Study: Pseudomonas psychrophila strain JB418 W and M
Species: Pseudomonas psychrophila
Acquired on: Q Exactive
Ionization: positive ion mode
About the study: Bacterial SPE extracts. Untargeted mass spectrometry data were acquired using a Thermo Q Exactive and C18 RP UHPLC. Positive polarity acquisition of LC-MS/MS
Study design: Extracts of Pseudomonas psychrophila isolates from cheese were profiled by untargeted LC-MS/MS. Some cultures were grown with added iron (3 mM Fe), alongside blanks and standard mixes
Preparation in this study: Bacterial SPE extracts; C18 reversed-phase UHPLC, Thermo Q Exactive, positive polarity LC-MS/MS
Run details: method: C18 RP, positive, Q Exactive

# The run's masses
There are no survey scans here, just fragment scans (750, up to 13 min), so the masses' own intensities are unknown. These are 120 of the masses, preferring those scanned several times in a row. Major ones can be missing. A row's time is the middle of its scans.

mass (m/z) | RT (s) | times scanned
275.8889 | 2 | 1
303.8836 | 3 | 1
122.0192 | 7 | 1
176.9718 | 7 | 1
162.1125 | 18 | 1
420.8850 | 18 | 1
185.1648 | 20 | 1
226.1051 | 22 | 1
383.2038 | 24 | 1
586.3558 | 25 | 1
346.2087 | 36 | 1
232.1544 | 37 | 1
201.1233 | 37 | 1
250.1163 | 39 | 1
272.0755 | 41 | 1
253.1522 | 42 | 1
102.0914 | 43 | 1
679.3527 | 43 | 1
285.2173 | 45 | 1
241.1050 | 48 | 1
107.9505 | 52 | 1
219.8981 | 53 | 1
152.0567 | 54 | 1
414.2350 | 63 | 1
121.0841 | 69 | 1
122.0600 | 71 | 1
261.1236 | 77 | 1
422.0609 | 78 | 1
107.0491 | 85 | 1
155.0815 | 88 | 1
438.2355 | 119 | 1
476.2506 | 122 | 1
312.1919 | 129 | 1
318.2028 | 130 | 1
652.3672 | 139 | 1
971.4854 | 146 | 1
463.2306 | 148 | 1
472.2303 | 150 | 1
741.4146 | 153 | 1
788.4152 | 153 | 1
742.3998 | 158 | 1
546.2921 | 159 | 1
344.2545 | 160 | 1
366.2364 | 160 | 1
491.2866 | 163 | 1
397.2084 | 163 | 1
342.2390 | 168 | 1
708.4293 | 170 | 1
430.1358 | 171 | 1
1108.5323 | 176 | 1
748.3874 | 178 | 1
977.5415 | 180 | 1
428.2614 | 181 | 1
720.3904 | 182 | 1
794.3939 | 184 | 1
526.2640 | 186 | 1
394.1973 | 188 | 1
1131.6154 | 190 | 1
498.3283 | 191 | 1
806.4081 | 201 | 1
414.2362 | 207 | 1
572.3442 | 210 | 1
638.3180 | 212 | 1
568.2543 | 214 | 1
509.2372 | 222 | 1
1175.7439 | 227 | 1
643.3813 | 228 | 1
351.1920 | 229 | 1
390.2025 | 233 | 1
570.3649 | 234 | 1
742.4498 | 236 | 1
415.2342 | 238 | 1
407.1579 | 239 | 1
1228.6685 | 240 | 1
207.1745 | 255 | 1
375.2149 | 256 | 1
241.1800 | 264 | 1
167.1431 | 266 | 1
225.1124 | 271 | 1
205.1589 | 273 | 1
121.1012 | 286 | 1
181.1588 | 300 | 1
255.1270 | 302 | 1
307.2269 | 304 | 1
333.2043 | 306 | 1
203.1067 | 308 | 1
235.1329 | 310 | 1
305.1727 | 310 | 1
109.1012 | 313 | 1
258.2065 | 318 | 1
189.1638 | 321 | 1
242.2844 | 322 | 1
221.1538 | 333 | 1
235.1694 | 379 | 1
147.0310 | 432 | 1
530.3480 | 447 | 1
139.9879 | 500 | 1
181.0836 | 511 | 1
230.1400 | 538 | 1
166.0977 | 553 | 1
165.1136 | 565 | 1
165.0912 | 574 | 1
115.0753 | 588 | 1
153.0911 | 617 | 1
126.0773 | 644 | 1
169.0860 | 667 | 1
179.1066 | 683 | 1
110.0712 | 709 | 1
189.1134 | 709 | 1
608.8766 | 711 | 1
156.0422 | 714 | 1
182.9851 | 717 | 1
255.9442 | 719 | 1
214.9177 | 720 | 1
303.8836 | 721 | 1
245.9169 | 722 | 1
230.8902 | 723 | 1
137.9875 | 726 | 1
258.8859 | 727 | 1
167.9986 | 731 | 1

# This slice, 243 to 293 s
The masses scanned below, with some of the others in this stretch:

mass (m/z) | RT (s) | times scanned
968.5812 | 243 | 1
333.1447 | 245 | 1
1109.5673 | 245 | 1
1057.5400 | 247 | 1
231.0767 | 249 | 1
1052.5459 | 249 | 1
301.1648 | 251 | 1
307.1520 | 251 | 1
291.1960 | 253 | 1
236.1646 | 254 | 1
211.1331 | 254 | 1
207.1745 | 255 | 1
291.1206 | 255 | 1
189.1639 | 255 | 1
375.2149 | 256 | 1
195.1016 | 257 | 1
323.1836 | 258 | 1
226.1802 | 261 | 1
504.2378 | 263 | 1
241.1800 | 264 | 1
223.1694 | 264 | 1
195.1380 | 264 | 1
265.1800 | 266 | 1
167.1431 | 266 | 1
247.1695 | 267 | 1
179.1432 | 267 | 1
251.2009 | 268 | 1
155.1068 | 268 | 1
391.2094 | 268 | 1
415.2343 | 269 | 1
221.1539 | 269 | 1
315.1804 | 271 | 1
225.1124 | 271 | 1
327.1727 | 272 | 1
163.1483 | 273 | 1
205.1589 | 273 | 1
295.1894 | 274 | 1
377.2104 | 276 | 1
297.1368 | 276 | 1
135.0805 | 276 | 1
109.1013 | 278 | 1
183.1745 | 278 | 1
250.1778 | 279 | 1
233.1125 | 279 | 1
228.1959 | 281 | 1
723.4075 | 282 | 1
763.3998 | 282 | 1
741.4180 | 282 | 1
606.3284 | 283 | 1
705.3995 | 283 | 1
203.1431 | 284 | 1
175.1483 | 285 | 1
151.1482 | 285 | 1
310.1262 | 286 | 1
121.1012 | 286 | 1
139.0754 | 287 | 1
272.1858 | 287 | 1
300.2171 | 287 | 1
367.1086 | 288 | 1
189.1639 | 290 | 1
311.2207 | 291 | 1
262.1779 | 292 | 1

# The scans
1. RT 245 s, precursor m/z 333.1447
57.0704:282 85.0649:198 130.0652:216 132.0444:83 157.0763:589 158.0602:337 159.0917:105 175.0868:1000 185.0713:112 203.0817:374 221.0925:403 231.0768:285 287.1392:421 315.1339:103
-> Likely formula C17H20N2O5 ([M+H]+, ion C17H21N2O5+).
Peak formulas, by exact mass:
- m/z 57.0704 C4H9+
- m/z 85.0649 C5H9O+
- m/z 130.0652 C9H8N+
- m/z 132.0444 C8H6NO+
- m/z 157.0763 C10H9N2+ loss of C7H12O5
- m/z 158.0602 C10H8NO+ loss of C7H13NO4
- m/z 159.0917 C10H11N2+ loss of C7H10O5
- m/z 175.0868 C10H11N2O+ loss of C7H10O4
- m/z 185.0713 C11H9N2O+ loss of C6H12O4
- m/z 203.0817 C11H11N2O2+ loss of C6H10O3
- m/z 221.0925 C11H13N2O3+ loss of C6H8O2
- m/z 231.0768 C12H11N2O3+ loss of C5H10O2
- m/z 287.1392 C16H19N2O3+ loss of CH2O2
- m/z 315.1339 C17H19N2O4+ loss of H2O

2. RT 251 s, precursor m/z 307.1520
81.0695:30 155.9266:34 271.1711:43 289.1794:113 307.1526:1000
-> Ion formula probably C15H24NaO5+. This ion alone may not settle the call.

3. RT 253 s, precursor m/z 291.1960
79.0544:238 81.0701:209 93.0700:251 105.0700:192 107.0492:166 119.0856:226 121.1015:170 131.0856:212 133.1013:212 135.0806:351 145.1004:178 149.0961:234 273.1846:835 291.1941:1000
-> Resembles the [M+H-H2O]+ spectrum of Prostaglandin A1 (CCCCCC(O)C=CC1C=CC(=O)C1CCCCCCC(=O)O, m/z 319.2268); the precursor differs by -C2H4. Ion formula C18H27O3+. The formula is firmer than the structure.
Peak formulas, by exact mass:
- m/z 79.0544 C6H7+
- m/z 81.0701 C6H9+
- m/z 93.0700 C7H9+ loss of C11H18O3
- m/z 105.0700 C8H9+ loss of C10H18O3
- m/z 107.0492 C7H7O+ loss of C11H20O2
- m/z 119.0856 C9H11+ loss of C9H16O3
- m/z 131.0856 C10H11+ loss of C8H16O3
- m/z 133.1013 C10H13+ loss of C8H14O3
- m/z 135.0806 C9H11O+ loss of C9H16O2
- m/z 145.1004 C11H13+ loss of C7H14O3
- m/z 273.1846 C18H25O2+ loss of H2O
- m/z 291.1941 precursor

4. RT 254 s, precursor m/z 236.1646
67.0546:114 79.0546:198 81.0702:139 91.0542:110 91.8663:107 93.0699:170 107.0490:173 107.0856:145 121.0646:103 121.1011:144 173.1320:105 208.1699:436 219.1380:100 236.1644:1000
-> Ion formula probably C14H22NO2+.
Peak formulas, by exact mass:
- m/z 67.0546 C5H7+ loss of C9H15NO2
- m/z 79.0546 C6H7+ loss of C8H15NO2
- m/z 81.0702 C6H9+ loss of C8H13NO2
- m/z 91.0542 C7H7+ loss of C7H15NO2
- m/z 93.0699 C7H9+ loss of C7H13NO2
- m/z 107.0490 C7H7O+ loss of C7H15NO
- m/z 107.0856 C8H11+ loss of C6H11NO2
- m/z 121.0646 C8H9O+ loss of C6H13NO
- m/z 121.1011 C9H13+ loss of C5H9NO2
- m/z 173.1320 C13H17+ loss of CH5NO2
- m/z 208.1699 C13H22NO+ loss of CO
- m/z 219.1380 C14H19O2+ loss of NH3
- m/z 236.1644 precursor

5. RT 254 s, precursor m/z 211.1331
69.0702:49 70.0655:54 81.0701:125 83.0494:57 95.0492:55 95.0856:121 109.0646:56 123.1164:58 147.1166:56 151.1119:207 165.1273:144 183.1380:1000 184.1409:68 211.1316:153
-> Ion formula C12H19O3+; adduct and structure open.
Peak formulas, by exact mass:
- m/z 69.0702 C5H9+ loss of C7H10O3
- m/z 81.0701 C6H9+ loss of C6H10O3
- m/z 83.0494 C5H7O+ loss of C7H12O2
- m/z 95.0492 C6H7O+ loss of C6H12O2
- m/z 95.0856 C7H11+ loss of C5H8O3
- m/z 109.0646 C7H9O+ loss of C5H10O2
- m/z 123.1164 C9H15+ loss of C3H4O3
- m/z 147.1166 C11H15+ loss of CH2O2 + H2O
- m/z 151.1119 C10H15O+ loss of C2H4O2
- m/z 165.1273 C11H17O+ loss of CH2O2
- m/z 183.1380 C11H19O2+ loss of CO
- m/z 211.1316 precursor

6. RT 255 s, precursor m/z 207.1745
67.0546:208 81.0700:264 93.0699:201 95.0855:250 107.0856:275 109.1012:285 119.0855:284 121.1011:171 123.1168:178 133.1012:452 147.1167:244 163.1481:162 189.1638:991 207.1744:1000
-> Ion formula C14H23O+; adduct and structure open.
Peak formulas, by exact mass:
- m/z 67.0546 C5H7+ loss of C9H16O
- m/z 81.0700 C6H9+ loss of C8H14O
- m/z 93.0699 C7H9+ loss of C7H14O
- m/z 95.0855 C7H11+ loss of C7H12O
- m/z 107.0856 C8H11+ loss of C6H12O
- m/z 109.1012 C8H13+ loss of C6H10O
- m/z 119.0855 C9H11+ loss of C5H12O
- m/z 121.1011 C9H13+ loss of C5H10O
- m/z 123.1168 C9H15+ loss of C5H8O
- m/z 133.1012 C10H13+ loss of C4H10O
- m/z 147.1167 C11H15+ loss of C3H8O
- m/z 163.1481 C12H19+ loss of C2H4O
- m/z 189.1638 C14H21+ loss of H2O
- m/z 207.1744 precursor

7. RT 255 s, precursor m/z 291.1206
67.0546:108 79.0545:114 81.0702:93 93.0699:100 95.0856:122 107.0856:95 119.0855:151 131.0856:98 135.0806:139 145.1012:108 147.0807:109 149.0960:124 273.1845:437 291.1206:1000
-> Likely formula C14H20O5 ([M+Na]+, ion C14H20NaO5+).
Peak formulas, by exact mass:
- m/z 67.0546 C5H7+
- m/z 79.0545 C6H7+
- m/z 81.0702 C6H9+
- m/z 93.0699 C7H9+ loss of C7H11NaO5
- m/z 95.0856 C7H11+ loss of C7H9NaO5
- m/z 107.0856 C8H11+ loss of C6H9NaO5
- m/z 119.0855 C9H11+ loss of C5H9NaO5
- m/z 131.0856 C10H11+ loss of C4H9NaO5
- m/z 135.0806 C9H11O+ loss of C5H9NaO4
- m/z 145.1012 C11H13+ loss of C3H7NaO5
- m/z 147.0807 C10H11O+ loss of C4H9NaO4
- m/z 149.0960 C10H13O+ loss of C4H7NaO4
- m/z 291.1206 precursor

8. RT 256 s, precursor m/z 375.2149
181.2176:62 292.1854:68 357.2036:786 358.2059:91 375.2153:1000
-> Ion formula probably C20H32NaO5+.
Peak formulas, by exact mass:
- m/z 357.2036 C20H30NaO4+ loss of H2O
- m/z 375.2153 precursor
Chance of each structure for C20H32O5 [M+Na]+:
- Prostaglandin E2, CCCCCC(O)C=CC1C(O)CC(=O)C1CC=CCCCC(=O)O, p=0.47
- PGI2, CCCCCC(O)C=CC1C(O)CC2OC(=CCCCC(=O)O)CC21, p=0.03
- other, p=0.50

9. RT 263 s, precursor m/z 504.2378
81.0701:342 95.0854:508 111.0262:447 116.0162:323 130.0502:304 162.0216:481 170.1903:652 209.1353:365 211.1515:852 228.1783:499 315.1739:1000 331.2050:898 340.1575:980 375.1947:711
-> Likely formula C22H37N3O8S ([M+H]+, ion C22H38N3O8S+). Likely class: Carboxylic acids and derivatives.
Peak formulas, by exact mass:
- m/z 81.0701 C6H9+
- m/z 95.0854 C7H11+
- m/z 111.0262 C6H7S+
- m/z 116.0162 C4H6NOS+
- m/z 130.0502 C5H8NO3+
- m/z 162.0216 C5H8NO3S+
- m/z 170.1903 C11H24N+
- m/z 209.1353 C13H21S+
- m/z 211.1515 C13H23S+
- m/z 228.1783 C13H26NS+
- m/z 315.1739 C15H27N2O3S+ loss of C7H11NO5
- m/z 331.2050 C16H31N2O3S+ loss of C6H7NO5
- m/z 340.1575 C17H26NO4S+ loss of C5H12N2O4
- m/z 375.1947 C17H31N2O5S+ loss of C5H7NO3

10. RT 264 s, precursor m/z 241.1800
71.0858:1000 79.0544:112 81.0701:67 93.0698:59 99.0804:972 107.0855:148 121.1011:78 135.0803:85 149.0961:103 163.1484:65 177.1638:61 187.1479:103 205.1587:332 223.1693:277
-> A weak lead: FA 14:2;O, C14H24O3, [M+H]+.
Peak formulas, by exact mass:
- m/z 71.0858 C5H11+ loss of C9H14O3
- m/z 79.0544 C6H7+ loss of C8H18O3
- m/z 81.0701 C6H9+ loss of C8H16O3
- m/z 93.0698 C7H9+ loss of C7H16O3
- m/z 99.0804 C6H11O+ loss of C8H14O2
- m/z 107.0855 C8H11+ loss of C6H14O3
- m/z 121.1011 C9H13+ loss of C5H12O3
- m/z 163.1484 C12H19+ loss of C2H6O3
- m/z 177.1638 C13H21+ loss of CH2O2 + H2O
- m/z 187.1479 C14H19+ loss of 3 H2O
- m/z 205.1587 C14H21O+ loss of 2 H2O
- m/z 223.1693 C14H23O2+ loss of H2O

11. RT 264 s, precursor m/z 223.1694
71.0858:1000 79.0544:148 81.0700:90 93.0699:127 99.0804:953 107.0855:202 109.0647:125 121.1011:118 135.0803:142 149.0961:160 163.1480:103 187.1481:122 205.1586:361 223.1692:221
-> Appears at about the same time as scan 10, and the two masses fit one molecule, C14H24O3, as [M+H]+ there and [M+H-H2O]+ here. That would make the ion C14H23O2+.
Peak formulas, by exact mass:
- m/z 71.0858 C5H11+ loss of C9H12O2
- m/z 79.0544 C6H7+ loss of C8H16O2
- m/z 81.0700 C6H9+ loss of C8H14O2
- m/z 93.0699 C7H9+ loss of C7H14O2
- m/z 99.0804 C6H11O+ loss of C8H12O
- m/z 107.0855 C8H11+ loss of C6H12O2
- m/z 109.0647 C7H9O+ loss of C7H14O
- m/z 121.1011 C9H13+ loss of C5H10O2
- m/z 135.0803 C9H11O+ loss of C5H12O
- m/z 149.0961 C10H13O+ loss of C4H10O
- m/z 163.1480 C12H19+ loss of C2H4O2
- m/z 187.1481 C14H19+ loss of 2 H2O
- m/z 205.1586 C14H21O+ loss of H2O
- m/z 223.1692 precursor

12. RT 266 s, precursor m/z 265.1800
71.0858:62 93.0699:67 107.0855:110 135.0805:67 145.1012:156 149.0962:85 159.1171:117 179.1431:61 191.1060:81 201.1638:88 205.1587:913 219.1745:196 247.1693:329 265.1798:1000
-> Ion formula C16H25O3+; adduct and structure open.
Peak formulas, by exact mass:
- m/z 71.0858 C5H11+ loss of C11H14O3
- m/z 93.0699 C7H9+ loss of C9H16O3
- m/z 107.0855 C8H11+ loss of C8H14O3
- m/z 135.0805 C9H11O+ loss of C7H14O2
- m/z 145.1012 C11H13+ loss of C5H12O3
- m/z 149.0962 C10H13O+ loss of C6H12O2
- m/z 159.1171 C12H15+ loss of C4H10O3
- m/z 179.1431 C12H19O+ loss of C4H6O2
- m/z 191.1060 C12H15O2+ loss of C4H10O
- m/z 201.1638 C15H21+ loss of CH2O2 + H2O
- m/z 205.1587 C14H21O+ loss of C2H4O2
- m/z 219.1745 C15H23O+ loss of CH2O2
- m/z 247.1693 C16H23O2+ loss of H2O
- m/z 265.1798 precursor

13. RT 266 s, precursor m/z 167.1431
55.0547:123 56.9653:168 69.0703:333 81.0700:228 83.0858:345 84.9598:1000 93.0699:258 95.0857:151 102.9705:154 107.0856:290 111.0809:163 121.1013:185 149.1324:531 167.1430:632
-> Ion formula C11H19O+; adduct and structure open.
Peak formulas, by exact mass:
- m/z 55.0547 C4H7+ loss of C7H12O
- m/z 69.0703 C5H9+ loss of C6H10O
- m/z 81.0700 C6H9+ loss of C5H10O
- m/z 83.0858 C6H11+ loss of C5H8O
- m/z 93.0699 C7H9+ loss of C4H10O
- m/z 95.0857 C7H11+ loss of C4H8O
- m/z 107.0856 C8H11+ loss of C3H8O
- m/z 111.0809 C7H11O+ loss of C4H8
- m/z 121.1013 C9H13+ loss of C2H6O
- m/z 149.1324 C11H17+ loss of H2O
- m/z 167.1430 precursor

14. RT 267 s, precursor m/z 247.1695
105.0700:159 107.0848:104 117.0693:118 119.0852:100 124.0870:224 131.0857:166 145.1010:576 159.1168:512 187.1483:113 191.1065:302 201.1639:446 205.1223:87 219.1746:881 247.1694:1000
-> Ion formula C16H23O2+; adduct and structure open.
Peak formulas, by exact mass:
- m/z 105.0700 C8H9+ loss of C8H14O2
- m/z 107.0848 C8H11+ loss of C8H12O2
- m/z 117.0693 C9H9+ loss of C7H14O2
- m/z 119.0852 C9H11+ loss of C7H12O2
- m/z 131.0857 C10H11+ loss of C6H12O2
- m/z 145.1010 C11H13+ loss of C5H10O2
- m/z 159.1168 C12H15+ loss of C4H8O2
- m/z 187.1483 C14H19+ loss of C2H4O2
- m/z 191.1065 C12H15O2+ loss of C4H8
- m/z 201.1639 C15H21+ loss of CH2O2
- m/z 205.1223 C13H17O2+ loss of C3H6
- m/z 219.1746 C15H23O+ loss of CO
- m/z 247.1694 precursor

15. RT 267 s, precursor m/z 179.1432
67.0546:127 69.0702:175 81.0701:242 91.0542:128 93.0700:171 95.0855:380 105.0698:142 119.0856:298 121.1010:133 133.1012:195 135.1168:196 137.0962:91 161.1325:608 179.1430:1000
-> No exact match. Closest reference: 12-Hydroxy lauric acid, O=C(O)CCCCCCCCCCCO ([M+H-2H2O]+ 181.1587), shifted by -2.0157 (-H2). Ion formula C12H19O+. The formula is firmer than the structure.
Peak formulas, by exact mass:
- m/z 67.0546 C5H7+ loss of C7H12O
- m/z 69.0702 C5H9+ loss of C7H10O
- m/z 81.0701 C6H9+ loss of C6H10O
- m/z 91.0542 C7H7+ loss of C5H12O
- m/z 93.0700 C7H9+ loss of C5H10O
- m/z 95.0855 C7H11+ loss of C5H8O
- m/z 105.0698 C8H9+ loss of C4H10O
- m/z 119.0856 C9H11+ loss of C3H8O
- m/z 121.1010 C9H13+ loss of C3H6O
- m/z 133.1012 C10H13+ loss of C2H6O
- m/z 135.1168 C10H15+ loss of C2H4O
- m/z 137.0962 C9H13O+ loss of C3H6
- m/z 161.1325 C12H17+ loss of H2O
- m/z 179.1430 precursor

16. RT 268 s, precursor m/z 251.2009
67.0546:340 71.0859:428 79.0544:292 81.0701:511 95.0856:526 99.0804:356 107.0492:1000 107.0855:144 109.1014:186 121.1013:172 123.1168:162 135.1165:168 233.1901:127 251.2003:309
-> Ion formula C16H27O2+; adduct and structure open.
Peak formulas, by exact mass:
- m/z 67.0546 C5H7+ loss of C11H20O2
- m/z 71.0859 C5H11+ loss of C11H16O2
- m/z 79.0544 C6H7+ loss of C10H20O2
- m/z 81.0701 C6H9+ loss of C10H18O2
- m/z 95.0856 C7H11+ loss of C9H16O2
- m/z 99.0804 C6H11O+ loss of C10H16O
- m/z 107.0492 C7H7O+ loss of C9H20O
- m/z 107.0855 C8H11+ loss of C8H16O2
- m/z 109.1014 C8H13+ loss of C8H14O2
- m/z 121.1013 C9H13+ loss of C7H14O2
- m/z 123.1168 C9H15+ loss of C7H12O2
- m/z 135.1165 C10H15+ loss of C6H12O2
- m/z 233.1901 C16H25O+ loss of H2O
- m/z 251.2003 precursor

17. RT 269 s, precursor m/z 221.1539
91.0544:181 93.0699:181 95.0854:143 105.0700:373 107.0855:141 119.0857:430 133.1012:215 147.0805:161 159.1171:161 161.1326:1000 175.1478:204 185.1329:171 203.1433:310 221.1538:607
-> A weak lead: FA 14:3;O, C14H22O3, [M+H-H2O]+.
Peak formulas, by exact mass:
- m/z 91.0544 C7H7+ loss of C7H14O2
- m/z 93.0699 C7H9+ loss of C7H12O2
- m/z 95.0854 C7H11+ loss of C7H10O2
- m/z 105.0700 C8H9+ loss of C6H12O2
- m/z 107.0855 C8H11+ loss of C6H10O2
- m/z 119.0857 C9H11+ loss of C5H10O2
- m/z 133.1012 C10H13+ loss of C4H8O2
- m/z 147.0805 C10H11O+ loss of C4H10O
- m/z 159.1171 C12H15+ loss of C2H6O2
- m/z 161.1326 C12H17+ loss of C2H4O2
- m/z 175.1478 C13H19+ loss of CH2O2
- m/z 185.1329 C14H17+ loss of 2 H2O
- m/z 203.1433 C14H19O+ loss of H2O
- m/z 221.1538 precursor

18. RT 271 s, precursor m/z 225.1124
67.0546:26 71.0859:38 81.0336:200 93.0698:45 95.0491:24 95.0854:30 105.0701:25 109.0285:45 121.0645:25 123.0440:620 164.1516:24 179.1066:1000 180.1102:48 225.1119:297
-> Likely formula C12H16O4 ([M+H]+, ion C12H17O4+).
Peak formulas, by exact mass:
- m/z 81.0336 C5H5O+ loss of C7H12O3
- m/z 93.0698 C7H9+ loss of C5H8O4
- m/z 109.0285 C6H5O2+ loss of C6H12O2
- m/z 123.0440 C7H7O2+ loss of C5H10O2
- m/z 179.1066 C11H15O2+ loss of CH2O2
- m/z 225.1119 precursor

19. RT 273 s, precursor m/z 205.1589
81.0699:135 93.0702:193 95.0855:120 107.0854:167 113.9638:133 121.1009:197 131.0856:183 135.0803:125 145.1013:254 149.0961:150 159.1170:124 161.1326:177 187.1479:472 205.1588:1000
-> Ion formula C14H21O+; adduct and structure open.
Peak formulas, by exact mass:
- m/z 81.0699 C6H9+ loss of C8H12O
- m/z 93.0702 C7H9+ loss of C7H12O
- m/z 95.0855 C7H11+ loss of C7H10O
- m/z 107.0854 C8H11+ loss of C6H10O
- m/z 121.1009 C9H13+ loss of C5H8O
- m/z 131.0856 C10H11+ loss of C4H10O
- m/z 135.0803 C9H11O+ loss of C5H10
- m/z 145.1013 C11H13+ loss of C3H8O
- m/z 149.0961 C10H13O+ loss of C4H8
- m/z 159.1170 C12H15+ loss of C2H6O
- m/z 161.1326 C12H17+ loss of C2H4O
- m/z 187.1479 C14H19+ loss of H2O
- m/z 205.1588 precursor

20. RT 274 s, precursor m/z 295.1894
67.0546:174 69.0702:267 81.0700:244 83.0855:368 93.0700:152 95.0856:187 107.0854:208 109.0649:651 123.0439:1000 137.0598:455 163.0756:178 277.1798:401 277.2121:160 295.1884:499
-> Likely formula C17H26O4 ([M+H]+, ion C17H27O4+).
Peak formulas, by exact mass:
- m/z 67.0546 C5H7+
- m/z 69.0702 C5H9+
- m/z 81.0700 C6H9+
- m/z 83.0855 C6H11+
- m/z 93.0700 C7H9+
- m/z 95.0856 C7H11+
- m/z 107.0854 C8H11+ loss of C9H16O4
- m/z 109.0649 C7H9O+ loss of C10H18O3
- m/z 123.0439 C7H7O2+ loss of C10H20O2
- m/z 137.0598 C8H9O2+ loss of C9H18O2
- m/z 163.0756 C10H11O2+ loss of C7H16O2
- m/z 277.1798 C17H25O3+ loss of H2O
- m/z 295.1884 precursor
Chance of each structure for C17H26O4 [M+H]+:
- O=C(O)CCCCCCCCCCc1cc(O)cc(O)c1 (in silico), p=0.12
- 11-(3,4-dihydroxyphenyl)undecanoic acid, O=C(O)CCCCCCCCCCc1ccc(O)c(O)c1, p=0.04
- 1-(3,5-dihydroxyphenyl)nonan-2-yl acetate, CCCCCCCC(Cc1cc(O)cc(O)c1)OC(C)=O, p=0.03
- other, p=0.81

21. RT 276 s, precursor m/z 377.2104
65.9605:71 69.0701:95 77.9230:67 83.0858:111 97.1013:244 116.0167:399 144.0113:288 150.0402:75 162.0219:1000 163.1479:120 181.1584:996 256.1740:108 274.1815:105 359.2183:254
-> Likely formula C17H32N2O5S ([M+H]+, ion C17H33N2O5S+). Likely class: Carboxylic acids and derivatives.
Peak formulas, by exact mass:
- m/z 69.0701 C5H9+
- m/z 83.0858 C6H11+
- m/z 97.1013 C7H13+
- m/z 116.0167 C4H6NOS+
- m/z 144.0113 C5H6NO2S+
- m/z 150.0402 C4H8NO5+
- m/z 162.0219 C5H8NO3S+
- m/z 163.1479 C12H19+
- m/z 181.1584 C12H21O+ loss of C5H12N2O4S
Chance of each structure for C17H32N2O5S [M+H]+:
- CCCCCCCCCC(O)CC(=O)NC(CS)C(=O)NCC(=O)O (in silico), p=0.10
- other, p=0.90

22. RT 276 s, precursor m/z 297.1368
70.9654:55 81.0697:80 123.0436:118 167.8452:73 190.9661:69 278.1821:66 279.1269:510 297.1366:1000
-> Mass differences fit H2O to 279.1269. Low-mass fragments fit 81.0697 C6H9+. Ranked ion formulas (unconfirmed): C12H25O6S+ 0.31.

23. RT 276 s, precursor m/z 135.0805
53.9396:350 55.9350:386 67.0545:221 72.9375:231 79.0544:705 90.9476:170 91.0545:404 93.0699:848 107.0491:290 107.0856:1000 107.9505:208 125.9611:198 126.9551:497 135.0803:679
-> Likely formula C9H10O ([M+H]+, ion C9H11O+).
Peak formulas, by exact mass:
- m/z 67.0545 C5H7+ loss of C4H4O
- m/z 79.0544 C6H7+ loss of C3H4O
- m/z 91.0545 C7H7+ loss of C2H4O
- m/z 93.0699 C7H9+ loss of C2H2O
- m/z 107.0491 C7H7O+ loss of C2H4
- m/z 107.0856 C8H11+ loss of CO
- m/z 135.0803 precursor

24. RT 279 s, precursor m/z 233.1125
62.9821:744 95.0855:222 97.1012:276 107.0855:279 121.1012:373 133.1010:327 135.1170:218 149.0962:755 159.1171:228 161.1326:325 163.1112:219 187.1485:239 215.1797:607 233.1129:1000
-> Low-mass fragments fit 159.1171 C12H15+, 121.1012 C9H13+, 107.0855 C8H11+, 95.0855 C7H11+.

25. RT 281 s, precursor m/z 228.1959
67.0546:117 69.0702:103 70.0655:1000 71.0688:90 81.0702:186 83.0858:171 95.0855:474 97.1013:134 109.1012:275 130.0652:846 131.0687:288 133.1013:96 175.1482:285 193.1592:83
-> Ion formula C13H26NO2+; adduct and structure open.
Peak formulas, by exact mass:
- m/z 67.0546 C5H7+ loss of C8H19NO2
- m/z 69.0702 C5H9+ loss of C8H17NO2
- m/z 81.0702 C6H9+ loss of C7H17NO2
- m/z 83.0858 C6H11+ loss of C7H15NO2
- m/z 95.0855 C7H11+ loss of C6H15NO2
- m/z 97.1013 C7H13+ loss of C6H13NO2
- m/z 109.1012 C8H13+ loss of C5H13NO2
- m/z 133.1013 C10H13+
- m/z 175.1482 C13H19+ loss of 2 H2O + NH3
- m/z 193.1592 C13H21O+ loss of H2O + NH3

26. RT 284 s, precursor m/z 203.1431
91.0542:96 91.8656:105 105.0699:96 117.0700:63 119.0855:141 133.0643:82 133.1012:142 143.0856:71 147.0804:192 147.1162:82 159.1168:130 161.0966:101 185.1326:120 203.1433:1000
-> Ion formula C14H19O+; adduct and structure open.
Peak formulas, by exact mass:
- m/z 91.0542 C7H7+ loss of C7H12O
- m/z 105.0699 C8H9+ loss of C6H10O
- m/z 117.0700 C9H9+ loss of C5H10O
- m/z 119.0855 C9H11+ loss of C5H8O
- m/z 133.0643 C9H9O+ loss of C5H10
- m/z 133.1012 C10H13+ loss of C4H6O
- m/z 143.0856 C11H11+ loss of C3H8O
- m/z 147.0804 C10H11O+ loss of C4H8
- m/z 147.1162 C11H15+ loss of C3H4O
- m/z 159.1168 C12H15+ loss of C2H4O
- m/z 161.0966 C11H13O+ loss of C3H6
- m/z 185.1326 C14H17+ loss of H2O
- m/z 203.1433 precursor

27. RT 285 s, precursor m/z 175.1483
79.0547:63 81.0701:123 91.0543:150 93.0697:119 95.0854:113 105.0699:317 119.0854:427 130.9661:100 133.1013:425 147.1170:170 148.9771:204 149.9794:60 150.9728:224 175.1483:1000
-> Ion formula C13H19+; adduct and structure open.
Peak formulas, by exact mass:
- m/z 79.0547 C6H7+ loss of C7H12
- m/z 81.0701 C6H9+ loss of C7H10
- m/z 91.0543 C7H7+ loss of C6H12
- m/z 93.0697 C7H9+ loss of C6H10
- m/z 95.0854 C7H11+ loss of C6H8
- m/z 105.0699 C8H9+ loss of C5H10
- m/z 119.0854 C9H11+ loss of C4H8
- m/z 133.1013 C10H13+ loss of C3H6
- m/z 147.1170 C11H15+ loss of C2H4
- m/z 175.1483 precursor
Chance of each structure for C13H20O [M+H-H2O]+:
- 2,5,5-trimethyl-1,3,6,7-tetrahydronaphthalen-2-ol, CC1(O)CC=C2C(=CCCC2(C)C)C1, p=0.12
- CC1=CC2=CC(O)CC(C)(C)C2CC1 (in silico), p=0.03
- other, p=0.85

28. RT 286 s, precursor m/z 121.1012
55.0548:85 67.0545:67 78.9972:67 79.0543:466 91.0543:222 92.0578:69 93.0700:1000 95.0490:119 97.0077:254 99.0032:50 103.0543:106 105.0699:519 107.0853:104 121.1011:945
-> Ion formula C9H13+; adduct and structure open.
Peak formulas, by exact mass:
- m/z 55.0548 C4H7+ loss of C5H6
- m/z 67.0545 C5H7+ loss of C4H6
- m/z 79.0543 C6H7+ loss of C3H6
- m/z 91.0543 C7H7+ loss of C2H6
- m/z 93.0700 C7H9+ loss of C2H4
- m/z 105.0699 C8H9+ loss of CH4
- m/z 107.0853 C8H11+ loss of CH2
- m/z 121.1011 precursor
Chance of each structure for C9H14O [M+H-H2O]+:
- cyclonona-2,6-dien-1-ol, OC1C=CCCC=CCC1, p=0.06
- nona-3,5,7-trien-2-ol, CC=CC=CC=CC(C)O, p=0.03
- other, p=0.91

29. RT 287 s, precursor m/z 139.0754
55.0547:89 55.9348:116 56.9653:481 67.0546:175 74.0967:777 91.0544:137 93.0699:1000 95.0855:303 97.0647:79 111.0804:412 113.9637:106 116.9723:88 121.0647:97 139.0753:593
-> Ion formula C8H11O2+; adduct and structure open.
Peak formulas, by exact mass:
- m/z 55.0547 C4H7+ loss of C4H4O2
- m/z 67.0546 C5H7+ loss of C3H4O2
- m/z 91.0544 C7H7+ loss of CH4O2
- m/z 93.0699 C7H9+ loss of CH2O2
- m/z 95.0855 C7H11+ loss of CO2
- m/z 97.0647 C6H9O+ loss of C2H2O
- m/z 111.0804 C7H11O+ loss of CO
- m/z 121.0647 C8H9O+ loss of H2O
- m/z 139.0753 precursor

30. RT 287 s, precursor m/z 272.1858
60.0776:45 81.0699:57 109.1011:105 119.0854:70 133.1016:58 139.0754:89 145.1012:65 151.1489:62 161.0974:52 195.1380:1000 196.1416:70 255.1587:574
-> Ion formula C14H26NO4+; adduct and structure open.
Peak formulas, by exact mass:
- m/z 81.0699 C6H9+ loss of C8H17NO4
- m/z 109.1011 C8H13+ loss of C6H13NO4
- m/z 119.0854 C9H11+
- m/z 133.1016 C10H13+
- m/z 139.0754 C8H11O2+ loss of C6H15NO2
- m/z 145.1012 C11H13+
- m/z 151.1489 C11H19+ loss of C3H7NO4
- m/z 195.1380 C12H19O2+ loss of C2H7NO2
- m/z 255.1587 C14H23O4+ loss of NH3

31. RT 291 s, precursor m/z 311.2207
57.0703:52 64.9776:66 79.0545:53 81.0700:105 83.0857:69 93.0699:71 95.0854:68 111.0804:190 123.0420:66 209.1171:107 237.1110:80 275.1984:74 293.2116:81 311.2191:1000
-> Mass differences fit 2 H2O to 275.1984. Low-mass fragments fit 111.0804 C7H11O+, 95.0854 C7H11+, 93.0699 C7H9+, 83.0857 C6H11+, 81.0700 C6H9+, 79.0545 C6H7+, 57.0703 C4H9+.

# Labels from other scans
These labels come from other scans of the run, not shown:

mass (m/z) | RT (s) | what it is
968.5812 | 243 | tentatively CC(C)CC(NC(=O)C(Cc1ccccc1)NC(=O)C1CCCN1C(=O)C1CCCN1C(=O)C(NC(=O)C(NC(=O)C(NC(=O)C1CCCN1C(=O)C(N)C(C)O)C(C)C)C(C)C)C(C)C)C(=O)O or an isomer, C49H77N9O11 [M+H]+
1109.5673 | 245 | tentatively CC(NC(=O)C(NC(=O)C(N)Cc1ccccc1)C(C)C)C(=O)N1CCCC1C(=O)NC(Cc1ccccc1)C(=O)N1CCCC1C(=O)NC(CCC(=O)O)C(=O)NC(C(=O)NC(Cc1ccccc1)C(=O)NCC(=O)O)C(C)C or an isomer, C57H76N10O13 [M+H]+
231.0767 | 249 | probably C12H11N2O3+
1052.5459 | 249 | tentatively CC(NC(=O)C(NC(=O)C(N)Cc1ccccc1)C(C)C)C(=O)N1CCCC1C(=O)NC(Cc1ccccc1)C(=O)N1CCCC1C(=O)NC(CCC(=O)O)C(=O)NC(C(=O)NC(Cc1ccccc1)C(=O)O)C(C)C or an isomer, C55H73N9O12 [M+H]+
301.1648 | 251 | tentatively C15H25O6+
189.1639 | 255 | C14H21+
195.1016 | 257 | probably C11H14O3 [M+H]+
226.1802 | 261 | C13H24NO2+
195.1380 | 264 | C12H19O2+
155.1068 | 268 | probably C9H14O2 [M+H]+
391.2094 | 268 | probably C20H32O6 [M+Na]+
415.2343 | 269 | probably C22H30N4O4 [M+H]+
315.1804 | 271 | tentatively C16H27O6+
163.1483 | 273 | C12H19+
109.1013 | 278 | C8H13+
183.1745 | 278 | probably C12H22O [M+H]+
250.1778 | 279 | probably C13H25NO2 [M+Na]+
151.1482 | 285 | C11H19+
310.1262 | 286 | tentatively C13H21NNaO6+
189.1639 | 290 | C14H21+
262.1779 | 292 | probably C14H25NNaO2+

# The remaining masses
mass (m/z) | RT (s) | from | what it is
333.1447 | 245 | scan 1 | probably C17H20N2O5 [M+H]+
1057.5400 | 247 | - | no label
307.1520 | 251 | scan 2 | tentatively C15H24NaO5+
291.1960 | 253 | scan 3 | C18H27O3+
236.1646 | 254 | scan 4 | tentatively C14H22NO2+
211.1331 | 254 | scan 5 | C12H19O3+
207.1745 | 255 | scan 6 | C14H23O+
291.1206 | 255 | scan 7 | probably C14H20O5 [M+Na]+
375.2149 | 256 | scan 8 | tentatively C20H32NaO5+
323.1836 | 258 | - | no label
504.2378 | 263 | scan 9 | probably C22H37N3O8S [M+H]+
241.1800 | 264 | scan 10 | tentatively FA 14:2;O, C14H24O3 [M+H]+
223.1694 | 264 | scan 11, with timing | probably [M+H-H2O]+ of the molecule that gives 241.1800 (tentatively FA 14:2;O)
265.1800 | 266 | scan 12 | C16H25O3+
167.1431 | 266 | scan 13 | C11H19O+
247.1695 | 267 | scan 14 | C16H23O2+
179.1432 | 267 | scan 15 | C12H19O+
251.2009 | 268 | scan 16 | C16H27O2+
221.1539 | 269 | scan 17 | tentatively FA 14:3;O, C14H22O3 [M+H-H2O]+
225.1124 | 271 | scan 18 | probably C12H16O4 [M+H]+
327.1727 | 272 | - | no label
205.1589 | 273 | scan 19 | C14H21O+
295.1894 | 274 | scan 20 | probably C17H26O4 [M+H]+
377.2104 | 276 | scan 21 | probably C17H32N2O5S [M+H]+
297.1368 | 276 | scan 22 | no label
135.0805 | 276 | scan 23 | probably C9H10O [M+H]+
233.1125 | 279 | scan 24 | no label
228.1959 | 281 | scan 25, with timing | probably [M+H]+ of the molecule that gives 250.1778 (C13H25NO2)
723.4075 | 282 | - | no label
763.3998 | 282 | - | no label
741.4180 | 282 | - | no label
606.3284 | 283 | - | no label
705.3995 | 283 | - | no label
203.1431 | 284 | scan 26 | C14H19O+
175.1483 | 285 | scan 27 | C13H19+
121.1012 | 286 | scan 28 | C9H13+
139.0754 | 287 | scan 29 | C8H11O2+
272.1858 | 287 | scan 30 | C14H26NO4+
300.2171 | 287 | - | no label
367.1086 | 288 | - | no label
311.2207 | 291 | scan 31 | no label

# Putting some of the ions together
- At 264 s, 2 masses probably come from one molecule, tentatively FA 14:2;O (C14H24O3): 241.1800 [M+H]+ and 223.1694 [M+H-H2O]+.
- At 279 s, 2 masses probably come from one molecule, C13H25NO2: 250.1778 [M+Na]+ and 228.1959 [M+H]+.